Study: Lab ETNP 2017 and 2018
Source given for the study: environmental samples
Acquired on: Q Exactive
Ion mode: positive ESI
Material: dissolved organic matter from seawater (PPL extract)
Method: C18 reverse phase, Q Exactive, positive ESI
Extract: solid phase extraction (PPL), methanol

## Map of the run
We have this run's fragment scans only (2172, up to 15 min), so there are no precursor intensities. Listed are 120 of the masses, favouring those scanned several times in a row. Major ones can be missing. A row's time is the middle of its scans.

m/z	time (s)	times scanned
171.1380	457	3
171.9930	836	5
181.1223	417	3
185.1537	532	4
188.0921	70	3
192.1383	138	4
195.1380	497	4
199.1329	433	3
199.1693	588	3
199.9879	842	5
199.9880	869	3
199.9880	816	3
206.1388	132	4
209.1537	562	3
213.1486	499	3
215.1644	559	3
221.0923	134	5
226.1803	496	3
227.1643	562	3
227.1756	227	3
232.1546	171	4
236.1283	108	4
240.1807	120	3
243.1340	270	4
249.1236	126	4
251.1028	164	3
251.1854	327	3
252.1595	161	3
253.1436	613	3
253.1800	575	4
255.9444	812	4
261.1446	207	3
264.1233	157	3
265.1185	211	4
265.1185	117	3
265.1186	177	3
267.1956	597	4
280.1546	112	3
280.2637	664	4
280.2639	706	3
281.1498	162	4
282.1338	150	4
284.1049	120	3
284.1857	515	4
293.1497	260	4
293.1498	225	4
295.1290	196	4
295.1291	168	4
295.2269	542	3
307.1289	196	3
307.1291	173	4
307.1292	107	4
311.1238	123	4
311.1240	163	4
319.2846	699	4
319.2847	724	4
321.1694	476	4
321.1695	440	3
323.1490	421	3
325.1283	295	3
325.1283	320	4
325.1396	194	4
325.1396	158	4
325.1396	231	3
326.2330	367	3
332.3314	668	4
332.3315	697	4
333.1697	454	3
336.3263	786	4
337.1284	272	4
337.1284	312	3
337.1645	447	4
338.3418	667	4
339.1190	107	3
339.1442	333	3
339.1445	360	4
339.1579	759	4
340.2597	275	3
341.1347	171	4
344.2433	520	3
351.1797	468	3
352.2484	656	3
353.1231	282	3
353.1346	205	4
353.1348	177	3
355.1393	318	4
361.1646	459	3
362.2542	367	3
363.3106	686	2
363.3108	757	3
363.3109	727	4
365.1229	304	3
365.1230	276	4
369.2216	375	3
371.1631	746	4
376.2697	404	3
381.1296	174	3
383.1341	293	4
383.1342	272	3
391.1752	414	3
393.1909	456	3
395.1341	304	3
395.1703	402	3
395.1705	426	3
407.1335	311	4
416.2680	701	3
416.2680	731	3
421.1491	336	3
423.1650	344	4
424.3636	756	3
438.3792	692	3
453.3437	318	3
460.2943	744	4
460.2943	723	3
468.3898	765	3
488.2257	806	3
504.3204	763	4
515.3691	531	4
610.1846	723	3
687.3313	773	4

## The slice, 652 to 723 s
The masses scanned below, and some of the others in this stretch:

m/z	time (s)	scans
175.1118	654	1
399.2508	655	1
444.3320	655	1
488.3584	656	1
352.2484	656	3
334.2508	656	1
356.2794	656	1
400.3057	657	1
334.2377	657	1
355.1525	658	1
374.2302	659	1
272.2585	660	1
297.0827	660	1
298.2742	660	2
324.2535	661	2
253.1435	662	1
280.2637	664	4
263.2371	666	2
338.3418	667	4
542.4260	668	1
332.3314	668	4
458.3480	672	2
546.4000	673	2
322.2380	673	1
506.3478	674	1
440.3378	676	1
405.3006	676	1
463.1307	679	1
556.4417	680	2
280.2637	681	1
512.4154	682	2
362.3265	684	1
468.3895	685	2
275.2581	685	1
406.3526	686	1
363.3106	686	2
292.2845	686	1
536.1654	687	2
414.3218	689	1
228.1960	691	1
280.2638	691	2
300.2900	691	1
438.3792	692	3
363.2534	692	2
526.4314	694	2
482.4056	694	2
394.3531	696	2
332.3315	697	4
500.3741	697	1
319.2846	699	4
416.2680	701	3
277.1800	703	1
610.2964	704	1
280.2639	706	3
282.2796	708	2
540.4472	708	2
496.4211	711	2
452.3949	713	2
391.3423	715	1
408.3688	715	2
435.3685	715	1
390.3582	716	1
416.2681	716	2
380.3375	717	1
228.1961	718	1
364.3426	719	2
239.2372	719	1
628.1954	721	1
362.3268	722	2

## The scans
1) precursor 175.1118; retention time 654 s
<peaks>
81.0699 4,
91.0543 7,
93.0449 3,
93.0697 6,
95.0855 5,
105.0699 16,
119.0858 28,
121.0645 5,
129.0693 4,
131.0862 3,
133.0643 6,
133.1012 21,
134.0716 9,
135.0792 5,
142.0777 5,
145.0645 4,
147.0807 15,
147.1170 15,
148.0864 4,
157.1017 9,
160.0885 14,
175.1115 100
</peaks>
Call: The ion is C12H15O+.
Peaks:
- m/z 81.0699 C6H9+ loss of C6H6O
- m/z 91.0543 C7H7+ loss of C5H8O
- m/z 93.0697 C7H9+ loss of C5H6O
- m/z 95.0855 C7H11+ loss of C5H4O
- m/z 105.0699 C8H9+ loss of C4H6O
- m/z 119.0858 C9H11+ loss of C3H4O
- m/z 121.0645 C8H9O+ loss of C4H6
- m/z 129.0693 C10H9+ loss of C2H6O
- m/z 131.0862 C10H11+ loss of C2H4O
- m/z 133.0643 C9H9O+ loss of C3H6
- m/z 133.1012 C10H13+ loss of C2H2O
- m/z 142.0777 C11H10+•
- m/z 145.0645 C10H9O+ loss of C2H6
- m/z 147.0807 C10H11O+ loss of C2H4
- m/z 147.1170 C11H15+ loss of CO
- m/z 157.1017 C12H13+ loss of H2O
- m/z 160.0885 C11H12O+•
- m/z 175.1115 precursor

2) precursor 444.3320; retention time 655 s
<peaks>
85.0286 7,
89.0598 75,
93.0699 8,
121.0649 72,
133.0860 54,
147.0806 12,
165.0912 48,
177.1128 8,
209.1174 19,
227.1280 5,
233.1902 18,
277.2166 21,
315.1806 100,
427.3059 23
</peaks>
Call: [M+NH4]+ of C24H42O6, probably CC(C)(C)CC(C)(C)c1ccc(OCCOCCOCCOCCOCCO)cc1. Class: Benzene and substituted derivatives.
Possible structures for C24H42O6 [M+NH4]+ (probability):
- CC(C)(C)CC(C)(C)c1ccc(OCCOCCOCCOCCOCCO)cc1: 0.76
- none of these: 0.24
Peaks:
- m/z 85.0286 C4H5O2+
- m/z 93.0699 C7H9+
- m/z 121.0649 C8H9O+
- m/z 147.0806 C10H11O+
- m/z 165.0912 C10H13O2+
- m/z 209.1174 C12H17O3+
- m/z 227.1280 C12H19O4+
- m/z 233.1902 C16H25O+
- m/z 315.1806 C16H27O6+
- m/z 427.3059 C24H43O6+ loss of NH3

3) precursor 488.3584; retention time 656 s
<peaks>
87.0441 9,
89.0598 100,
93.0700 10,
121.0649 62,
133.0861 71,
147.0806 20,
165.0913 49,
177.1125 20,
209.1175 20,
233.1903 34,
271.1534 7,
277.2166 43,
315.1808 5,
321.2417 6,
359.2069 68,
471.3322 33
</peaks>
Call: [M+NH4]+ of C26H46O7, probably CC(C)(C)CC(C)(C)c1ccc(OCCOCCOCCOCCOCCOCCO)cc1.
Possible structures for C26H46O7 [M+NH4]+ (probability):
- CC(C)(C)CC(C)(C)c1ccc(OCCOCCOCCOCCOCCOCCO)cc1: 0.78
- none of these: 0.22
Peaks:
- m/z 87.0441 C4H7O2+
- m/z 93.0700 C7H9+
- m/z 121.0649 C8H9O+
- m/z 147.0806 C10H11O+
- m/z 165.0913 C10H13O2+
- m/z 209.1175 C12H17O3+
- m/z 233.1903 C16H25O+
- m/z 271.1534 C14H23O5+
- m/z 315.1808 C16H27O6+
- m/z 359.2069 C18H31O7+
- m/z 471.3322 C26H47O7+ loss of NH3

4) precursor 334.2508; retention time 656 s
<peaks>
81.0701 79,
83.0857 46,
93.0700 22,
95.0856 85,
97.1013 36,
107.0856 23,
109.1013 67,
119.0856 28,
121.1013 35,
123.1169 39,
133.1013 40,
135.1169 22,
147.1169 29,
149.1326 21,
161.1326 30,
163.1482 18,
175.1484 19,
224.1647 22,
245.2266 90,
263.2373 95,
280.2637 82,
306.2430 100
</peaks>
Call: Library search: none. No confident formula. Low-mass fragments fit 163.1482 C12H19+, 161.1326 C12H17+, 149.1326 C11H17+, 147.1169 C11H15+, 135.1169 C10H15+, 133.1013 C10H13+, 123.1169 C9H15+, 121.1013 C9H13+, 119.0856 C9H11+, 109.1013 C8H13+, 107.0856 C8H11+, 97.1013 C7H13+, 95.0856 C7H11+, 93.0700 C7H9+, 83.0857 C6H11+, 81.0701 C6H9+.

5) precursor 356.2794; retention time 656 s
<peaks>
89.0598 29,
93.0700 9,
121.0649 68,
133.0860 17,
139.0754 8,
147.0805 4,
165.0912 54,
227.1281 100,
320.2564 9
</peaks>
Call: [M+NH4]+ of C20H34O4; best candidate, uncertain: CC(C)(C)CC(C)(C)c1ccc(OCCOCCOCCO)cc1.
Possible structures for C20H34O4 [M+NH4]+ (probability):
- CC(C)(C)CC(C)(C)c1ccc(OCCOCCOCCO)cc1: 0.63
- CCCCCC(C)(C)c1ccc(OCCOCCOCCO)cc1: 0.06
- none of these: 0.31
Peaks:
- m/z 93.0700 C7H9+
- m/z 121.0649 C8H9O+
- m/z 139.0754 C8H11O2+
- m/z 147.0805 C10H11O+
- m/z 165.0912 C10H13O2+
- m/z 227.1281 C12H19O4+

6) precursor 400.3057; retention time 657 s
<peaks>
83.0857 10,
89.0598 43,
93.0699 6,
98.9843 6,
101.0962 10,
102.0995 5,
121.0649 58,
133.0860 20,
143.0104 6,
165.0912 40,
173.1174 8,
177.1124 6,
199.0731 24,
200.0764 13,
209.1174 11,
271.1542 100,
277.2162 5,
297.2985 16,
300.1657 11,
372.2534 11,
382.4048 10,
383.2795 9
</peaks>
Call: Tentatively Triton X-45(n=4), CC(C)(C)CC(C)(C)c1ccc(OCCOCCOCCOCCO)cc1 or a related isomer (C22H38O5, [M+NH4]+).
Possible structures for C22H38O5 [M+NH4]+ (probability):
- Triton X-45(n=4), CC(C)(C)CC(C)(C)c1ccc(OCCOCCOCCOCCO)cc1: 0.35
- none of these: 0.65
Peaks:
- m/z 83.0857 C6H11+
- m/z 93.0699 C7H9+
- m/z 101.0962 C6H13O+
- m/z 121.0649 C8H9O+
- m/z 165.0912 C10H13O2+
- m/z 173.1174 C9H17O3+
- m/z 209.1174 C12H17O3+
- m/z 271.1542 C14H23O5+
- m/z 383.2795 C22H39O5+ loss of NH3

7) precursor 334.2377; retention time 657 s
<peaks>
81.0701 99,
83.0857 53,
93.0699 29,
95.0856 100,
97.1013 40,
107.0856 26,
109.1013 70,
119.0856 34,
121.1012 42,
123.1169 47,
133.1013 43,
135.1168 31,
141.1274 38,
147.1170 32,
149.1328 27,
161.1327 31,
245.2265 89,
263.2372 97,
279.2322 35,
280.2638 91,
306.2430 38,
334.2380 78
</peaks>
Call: Ion formula probably C20H32NO3+.
Peaks:
- m/z 81.0701 C6H9+
- m/z 83.0857 C6H11+
- m/z 93.0699 C7H9+
- m/z 95.0856 C7H11+
- m/z 97.1013 C7H13+
- m/z 107.0856 C8H11+
- m/z 109.1013 C8H13+
- m/z 119.0856 C9H11+
- m/z 121.1012 C9H13+
- m/z 123.1169 C9H15+
- m/z 133.1013 C10H13+
- m/z 135.1168 C10H15+
- m/z 141.1274 C9H17O+
- m/z 147.1170 C11H15+
- m/z 149.1328 C11H17+
- m/z 161.1327 C12H17+
- m/z 245.2265 C18H29+ loss of C2H3NO3
- m/z 263.2372 C18H31O+ loss of C2HNO2
- m/z 279.2322 C18H31O2+ loss of C2HNO
- m/z 306.2430 C19H32NO2+ loss of CO
- m/z 334.2380 precursor

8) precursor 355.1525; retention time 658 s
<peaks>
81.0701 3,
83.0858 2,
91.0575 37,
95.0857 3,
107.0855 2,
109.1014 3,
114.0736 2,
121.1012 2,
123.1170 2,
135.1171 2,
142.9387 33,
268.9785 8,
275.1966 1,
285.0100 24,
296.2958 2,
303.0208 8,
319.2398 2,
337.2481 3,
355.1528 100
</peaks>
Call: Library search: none. No confident formula. Low-mass fragments fit 123.1170 C9H15+, 109.1014 C8H13+, 95.0857 C7H11+, 83.0858 C6H11+, 81.0701 C6H9+.

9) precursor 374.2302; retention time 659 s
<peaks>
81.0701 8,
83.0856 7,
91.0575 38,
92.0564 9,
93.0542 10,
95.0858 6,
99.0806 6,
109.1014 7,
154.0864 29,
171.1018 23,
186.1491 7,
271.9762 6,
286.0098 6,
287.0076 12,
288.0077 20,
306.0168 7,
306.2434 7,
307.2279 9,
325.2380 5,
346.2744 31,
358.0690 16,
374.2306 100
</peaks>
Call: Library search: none. No confident formula. Low-mass fragments fit 171.1018 C9H15O3+, 154.0864 C8H12NO2+, 109.1014 C8H13+, 99.0806 C6H11O+, 95.0858 C7H11+, 93.0542 C3H9O3+, 83.0856 C6H11+, 81.0701 C6H9+.

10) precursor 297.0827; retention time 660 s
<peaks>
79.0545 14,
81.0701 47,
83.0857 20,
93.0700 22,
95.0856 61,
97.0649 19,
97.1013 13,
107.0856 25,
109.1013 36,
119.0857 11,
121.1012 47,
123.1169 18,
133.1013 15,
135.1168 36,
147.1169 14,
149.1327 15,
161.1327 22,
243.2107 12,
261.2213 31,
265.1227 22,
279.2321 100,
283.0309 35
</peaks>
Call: Likely metal adduct ion. A better scan would help confirm this.

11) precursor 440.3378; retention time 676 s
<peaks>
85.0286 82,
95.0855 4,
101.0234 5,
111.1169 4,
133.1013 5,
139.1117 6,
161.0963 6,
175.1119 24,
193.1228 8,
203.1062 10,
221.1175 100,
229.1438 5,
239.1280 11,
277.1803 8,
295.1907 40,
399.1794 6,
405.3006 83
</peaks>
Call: Ion formula probably C25H46NO5+.
Peaks:
- m/z 85.0286 C4H5O2+
- m/z 95.0855 C7H11+
- m/z 101.0234 C4H5O3+
- m/z 111.1169 C8H15+
- m/z 133.1013 C10H13+
- m/z 139.1117 C9H15O+
- m/z 161.0963 C11H13O+
- m/z 175.1119 C12H15O+
- m/z 193.1228 C12H17O2+
- m/z 203.1062 C13H15O2+
- m/z 221.1175 C13H17O3+
- m/z 229.1438 C12H21O4+
- m/z 239.1280 C13H19O4+
- m/z 295.1907 C17H27O4+
- m/z 405.3006 C25H41O4+ loss of H2O + NH3

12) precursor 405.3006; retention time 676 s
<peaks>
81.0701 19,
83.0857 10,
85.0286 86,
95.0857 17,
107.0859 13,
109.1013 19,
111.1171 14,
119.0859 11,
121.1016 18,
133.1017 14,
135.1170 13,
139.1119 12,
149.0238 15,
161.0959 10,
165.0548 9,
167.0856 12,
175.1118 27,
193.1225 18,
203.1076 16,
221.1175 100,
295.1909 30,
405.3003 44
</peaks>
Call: Ion formula probably C25H41O4+.
Peaks:
- m/z 81.0701 C6H9+
- m/z 83.0857 C6H11+
- m/z 85.0286 C4H5O2+
- m/z 95.0857 C7H11+
- m/z 107.0859 C8H11+
- m/z 109.1013 C8H13+
- m/z 111.1171 C8H15+
- m/z 119.0859 C9H11+
- m/z 121.1016 C9H13+
- m/z 133.1017 C10H13+
- m/z 135.1170 C10H15+
- m/z 139.1119 C9H15O+
- m/z 149.0238 C8H5O3+
- m/z 161.0959 C11H13O+
- m/z 165.0548 C9H9O3+
- m/z 167.0856 C13H11+
- m/z 175.1118 C12H15O+
- m/z 193.1225 C12H17O2+
- m/z 203.1076 C13H15O2+
- m/z 221.1175 C13H17O3+
- m/z 295.1909 C17H27O4+
- m/z 405.3003 precursor

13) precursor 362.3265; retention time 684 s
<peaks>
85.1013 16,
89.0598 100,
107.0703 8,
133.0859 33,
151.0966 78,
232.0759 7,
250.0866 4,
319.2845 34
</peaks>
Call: The ion is C20H44NO4+. Class: Organooxygen compounds.
Peaks:
- m/z 85.1013 C6H13+
- m/z 107.0703 C4H11O3+
- m/z 151.0966 C6H15O4+
- m/z 319.2845 C18H39O4+ loss of C2H5N

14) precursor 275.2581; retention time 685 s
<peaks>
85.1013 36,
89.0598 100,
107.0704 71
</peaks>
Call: The ion is C16H35O3+.
Peaks:
- m/z 85.1013 C6H13+
- m/z 107.0704 C4H11O3+

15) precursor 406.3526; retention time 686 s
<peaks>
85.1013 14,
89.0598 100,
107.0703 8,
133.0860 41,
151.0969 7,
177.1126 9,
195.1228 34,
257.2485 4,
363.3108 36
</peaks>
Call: The ion is C22H48NO5+.
Peaks:
- m/z 85.1013 C6H13+
- m/z 107.0703 C4H11O3+
- m/z 151.0969 C6H15O4+
- m/z 195.1228 C8H19O5+
- m/z 257.2485 C16H33O2+
- m/z 363.3108 C20H43O5+ loss of C2H5N

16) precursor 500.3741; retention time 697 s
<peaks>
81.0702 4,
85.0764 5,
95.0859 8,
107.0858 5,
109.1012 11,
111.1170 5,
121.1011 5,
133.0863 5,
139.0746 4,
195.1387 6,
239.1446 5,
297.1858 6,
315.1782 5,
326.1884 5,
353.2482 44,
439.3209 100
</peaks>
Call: The ion is C31H50NO4+.
Peaks:
- m/z 81.0702 C6H9+
- m/z 95.0859 C7H11+
- m/z 107.0858 C8H11+
- m/z 109.1012 C8H13+
- m/z 111.1170 C8H15+
- m/z 121.1011 C9H13+
- m/z 139.0746 C8H11O2+
- m/z 195.1387 C12H19O2+
- m/z 297.1858 C20H25O2+
- m/z 353.2482 C24H33O2+
- m/z 439.3209 C29H43O3+ loss of C2H7NO

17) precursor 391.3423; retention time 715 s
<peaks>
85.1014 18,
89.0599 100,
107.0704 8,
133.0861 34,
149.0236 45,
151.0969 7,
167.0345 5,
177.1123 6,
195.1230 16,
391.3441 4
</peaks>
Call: Likely 2-[2-[2-(2-tetradecoxyethoxy)ethoxy]ethoxy]ethanol, CCCCCCCCCCCCCCOCCOCCOCCOCCO or a close isomer (C22H46O5, [M+H]+).
Peaks:
- m/z 85.1014 C6H13+
- m/z 107.0704 C4H11O3+
- m/z 151.0969 C6H15O4+
- m/z 195.1230 C8H19O5+
- m/z 391.3441 precursor

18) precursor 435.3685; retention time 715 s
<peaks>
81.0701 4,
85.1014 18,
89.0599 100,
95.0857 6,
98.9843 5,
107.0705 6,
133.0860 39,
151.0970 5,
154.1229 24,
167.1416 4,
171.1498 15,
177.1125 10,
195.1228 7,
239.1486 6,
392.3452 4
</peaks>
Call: Tentatively CCCCCCCCCCCCCCOCCOCCOCCOCCOCCO or a related isomer (C24H50O6, [M+H]+).
Peaks:
- m/z 81.0701 C6H9+
- m/z 85.1014 C6H13+
- m/z 95.0857 C7H11+
- m/z 107.0705 C4H11O3+
- m/z 151.0970 C6H15O4+
- m/z 195.1228 C8H19O5+
- m/z 239.1486 C10H23O6+

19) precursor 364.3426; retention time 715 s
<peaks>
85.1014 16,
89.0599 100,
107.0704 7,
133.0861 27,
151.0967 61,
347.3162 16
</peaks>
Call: Tentatively 2-[2-(2-tetradecoxyethoxy)ethoxy]ethanol, CCCCCCCCCCCCCCOCCOCCOCCO or a related isomer (C20H42O4, [M+NH4]+).
Peaks:
- m/z 85.1014 C6H13+
- m/z 107.0704 C4H11O3+
- m/z 151.0967 C6H15O4+
- m/z 347.3162 C20H43O4+ loss of NH3

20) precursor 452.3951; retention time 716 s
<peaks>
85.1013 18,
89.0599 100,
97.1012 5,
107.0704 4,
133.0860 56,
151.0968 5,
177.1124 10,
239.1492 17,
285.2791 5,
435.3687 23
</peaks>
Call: Comes out with scan 18, and together they fit one molecule, C24H50O6, as [M+H]+ there and [M+NH4]+ here. Likely CCCCCCCCCCCCCCOCCOCCOCCOCCOCCO or a close isomer (C24H50O6, [M+NH4]+).
Peaks:
- m/z 85.1013 C6H13+
- m/z 97.1012 C7H13+
- m/z 107.0704 C4H11O3+
- m/z 151.0968 C6H15O4+
- m/z 239.1492 C10H23O6+
- m/z 435.3687 C24H51O6+ loss of NH3

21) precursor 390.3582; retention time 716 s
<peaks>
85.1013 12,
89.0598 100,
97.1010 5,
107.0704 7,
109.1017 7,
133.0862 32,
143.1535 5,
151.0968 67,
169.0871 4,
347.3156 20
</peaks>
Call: Ion formula probably C22H48NO4+.
Peaks:
- m/z 85.1013 C6H13+
- m/z 97.1010 C7H13+
- m/z 107.0704 C4H11O3+
- m/z 109.1017 C8H13+
- m/z 151.0968 C6H15O4+
- m/z 347.3156 C20H43O4+ loss of C2H5N

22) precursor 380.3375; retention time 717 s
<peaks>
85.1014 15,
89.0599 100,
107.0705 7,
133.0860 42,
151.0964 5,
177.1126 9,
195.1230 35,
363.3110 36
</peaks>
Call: Likely 3,6,9,12-Tetraoxatetracosan-1-ol, CCCCCCCCCCCCOCCOCCOCCOCCO or a close isomer (C20H42O5, [M+NH4]+).
Peaks:
- m/z 85.1014 C6H13+
- m/z 107.0705 C4H11O3+
- m/z 151.0964 C6H15O4+
- m/z 195.1230 C8H19O5+
- m/z 363.3110 C20H43O5+ loss of NH3

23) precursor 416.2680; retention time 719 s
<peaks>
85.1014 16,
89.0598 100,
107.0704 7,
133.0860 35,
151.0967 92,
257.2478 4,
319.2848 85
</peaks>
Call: Likely 2-[2-(2-dodecoxyethoxy)ethoxy]ethyl hydrogen sulfate, CCCCCCCCCCCCOCCOCCOCCOS(=O)(=O)O or a close isomer (C18H38O7S, [M+NH4]+).
Peaks:
- m/z 85.1014 C6H13+
- m/z 89.0598 C4H9O2+
- m/z 107.0704 C4H11O3+
- m/z 133.0860 C6H13O3+
- m/z 151.0967 C6H15O4+
- m/z 257.2478 C16H33O2+
- m/z 319.2848 C18H39O4+ loss of H3NO3S

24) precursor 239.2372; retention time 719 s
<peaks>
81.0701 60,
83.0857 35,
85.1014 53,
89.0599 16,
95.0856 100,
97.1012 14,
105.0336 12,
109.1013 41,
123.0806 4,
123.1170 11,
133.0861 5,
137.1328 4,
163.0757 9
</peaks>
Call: The ion is C16H31O+. Class: Fatty Acyls.
Peaks:
- m/z 81.0701 C6H9+
- m/z 83.0857 C6H11+
- m/z 85.1014 C6H13+
- m/z 95.0856 C7H11+
- m/z 97.1012 C7H13+
- m/z 109.1013 C8H13+
- m/z 123.1170 C9H15+
- m/z 137.1328 C10H17+

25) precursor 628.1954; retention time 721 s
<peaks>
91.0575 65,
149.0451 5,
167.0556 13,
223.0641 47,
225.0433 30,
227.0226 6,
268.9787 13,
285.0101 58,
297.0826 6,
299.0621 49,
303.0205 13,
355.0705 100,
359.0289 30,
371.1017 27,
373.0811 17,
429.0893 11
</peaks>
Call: Likely siloxane background ion.

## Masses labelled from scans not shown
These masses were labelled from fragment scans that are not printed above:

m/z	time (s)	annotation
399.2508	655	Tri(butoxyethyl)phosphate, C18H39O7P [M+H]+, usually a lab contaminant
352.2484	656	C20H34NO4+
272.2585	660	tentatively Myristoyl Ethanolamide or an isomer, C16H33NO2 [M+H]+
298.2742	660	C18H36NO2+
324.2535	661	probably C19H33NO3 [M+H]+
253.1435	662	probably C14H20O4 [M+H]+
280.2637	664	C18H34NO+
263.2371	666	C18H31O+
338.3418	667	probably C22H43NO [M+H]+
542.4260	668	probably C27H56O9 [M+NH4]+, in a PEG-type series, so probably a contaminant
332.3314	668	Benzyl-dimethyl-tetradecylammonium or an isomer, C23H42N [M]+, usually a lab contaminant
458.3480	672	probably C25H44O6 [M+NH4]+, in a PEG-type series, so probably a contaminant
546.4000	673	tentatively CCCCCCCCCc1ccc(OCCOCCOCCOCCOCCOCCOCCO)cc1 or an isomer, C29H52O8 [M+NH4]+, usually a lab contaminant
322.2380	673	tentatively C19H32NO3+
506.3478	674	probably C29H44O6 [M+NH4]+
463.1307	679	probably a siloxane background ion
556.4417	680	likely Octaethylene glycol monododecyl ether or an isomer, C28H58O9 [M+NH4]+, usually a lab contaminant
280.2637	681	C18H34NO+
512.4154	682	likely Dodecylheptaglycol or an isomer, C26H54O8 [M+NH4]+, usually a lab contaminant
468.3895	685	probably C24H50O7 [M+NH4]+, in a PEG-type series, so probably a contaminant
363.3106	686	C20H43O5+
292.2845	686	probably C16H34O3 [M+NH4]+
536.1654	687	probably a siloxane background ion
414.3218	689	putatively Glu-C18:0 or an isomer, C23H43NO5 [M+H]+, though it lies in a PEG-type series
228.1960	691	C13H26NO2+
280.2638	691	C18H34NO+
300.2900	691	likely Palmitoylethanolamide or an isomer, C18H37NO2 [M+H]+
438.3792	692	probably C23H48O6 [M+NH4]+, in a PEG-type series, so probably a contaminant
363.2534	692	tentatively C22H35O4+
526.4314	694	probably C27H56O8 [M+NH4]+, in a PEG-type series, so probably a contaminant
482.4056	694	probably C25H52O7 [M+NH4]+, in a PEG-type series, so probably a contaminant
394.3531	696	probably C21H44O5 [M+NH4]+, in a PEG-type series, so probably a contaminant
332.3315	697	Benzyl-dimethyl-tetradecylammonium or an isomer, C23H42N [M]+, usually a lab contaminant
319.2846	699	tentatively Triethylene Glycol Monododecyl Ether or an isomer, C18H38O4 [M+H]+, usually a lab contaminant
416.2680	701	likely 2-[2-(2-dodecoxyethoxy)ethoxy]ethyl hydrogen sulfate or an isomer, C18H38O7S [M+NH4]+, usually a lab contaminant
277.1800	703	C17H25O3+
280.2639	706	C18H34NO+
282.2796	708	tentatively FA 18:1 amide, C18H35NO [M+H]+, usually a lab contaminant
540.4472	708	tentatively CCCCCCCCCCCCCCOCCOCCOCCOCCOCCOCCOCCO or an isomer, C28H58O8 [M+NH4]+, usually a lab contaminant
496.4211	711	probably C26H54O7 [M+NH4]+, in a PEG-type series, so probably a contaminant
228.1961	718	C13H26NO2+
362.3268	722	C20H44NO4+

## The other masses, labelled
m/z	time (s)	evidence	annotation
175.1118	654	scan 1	C12H15O+
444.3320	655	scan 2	likely CC(C)(C)CC(C)(C)c1ccc(OCCOCCOCCOCCOCCO)cc1, C24H42O6 [M+NH4]+, usually a lab contaminant
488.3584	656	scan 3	likely CC(C)(C)CC(C)(C)c1ccc(OCCOCCOCCOCCOCCOCCO)cc1, C26H46O7 [M+NH4]+, usually a lab contaminant
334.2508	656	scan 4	unknown
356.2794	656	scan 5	tentatively CC(C)(C)CC(C)(C)c1ccc(OCCOCCOCCO)cc1, C20H34O4 [M+NH4]+, usually a lab contaminant
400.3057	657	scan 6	tentatively Triton X-45(n=4) or an isomer, C22H38O5 [M+NH4]+, usually a lab contaminant
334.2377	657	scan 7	tentatively C20H32NO3+
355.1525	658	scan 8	unknown
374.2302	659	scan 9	unknown
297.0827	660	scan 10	probably a metal adduct ion
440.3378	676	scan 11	tentatively C25H46NO5+
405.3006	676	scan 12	tentatively C25H41O4+
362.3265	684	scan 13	C20H44NO4+
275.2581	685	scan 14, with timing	probably [M+H]+ of the molecule that gives 292.2845 (C16H34O3)
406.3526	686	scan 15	C22H48NO5+
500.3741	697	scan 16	C31H50NO4+
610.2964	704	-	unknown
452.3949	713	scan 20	likely CCCCCCCCCCCCCCOCCOCCOCCOCCOCCO or an isomer, C24H50O6 [M+NH4]+, usually a lab contaminant
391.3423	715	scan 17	likely 2-[2-[2-(2-tetradecoxyethoxy)ethoxy]ethoxy]ethanol or an isomer, C22H46O5 [M+H]+, usually a lab contaminant
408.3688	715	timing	probably [M+NH4]+ of the molecule that gives 391.3423 (C22H46O5), usually a lab contaminant
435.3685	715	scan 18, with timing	probably [M+H]+ of the molecule that gives 452.3949 (likely CCCCCCCCCCCCCCOCCOCCOCCOCCOCCO or an isomer), usually a lab contaminant
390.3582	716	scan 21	tentatively C22H48NO4+
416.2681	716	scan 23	likely 2-[2-(2-dodecoxyethoxy)ethoxy]ethyl hydrogen sulfate or an isomer, C18H38O7S [M+NH4]+, usually a lab contaminant
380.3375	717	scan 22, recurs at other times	likely 3,6,9,12-Tetraoxatetracosan-1-ol or an isomer, C20H42O5 [M+NH4]+, usually a lab contaminant (perhaps background, or a peak's tail)
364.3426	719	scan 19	tentatively 2-[2-(2-tetradecoxyethoxy)ethoxy]ethanol or an isomer, C20H42O4 [M+NH4]+, usually a lab contaminant
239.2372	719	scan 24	C16H31O+
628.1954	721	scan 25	probably a siloxane background ion

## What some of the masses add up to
- At 686 s, 2 masses probably come from one molecule, C16H34O3: 292.2845 [M+NH4]+ and 275.2581 [M+H]+.
- At 713 s, 2 masses probably come from one molecule, likely CCCCCCCCCCCCCCOCCOCCOCCOCCOCCO or an isomer (C24H50O6), usually a lab contaminant: 452.3949 [M+NH4]+ and 435.3685 [M+H]+.
- At 715 s, 2 masses probably come from one molecule, likely 2-[2-[2-(2-tetradecoxyethoxy)ethoxy]ethoxy]ethanol or an isomer (C22H46O5), usually a lab contaminant: 391.3423 [M+H]+ and 408.3688 [M+NH4]+.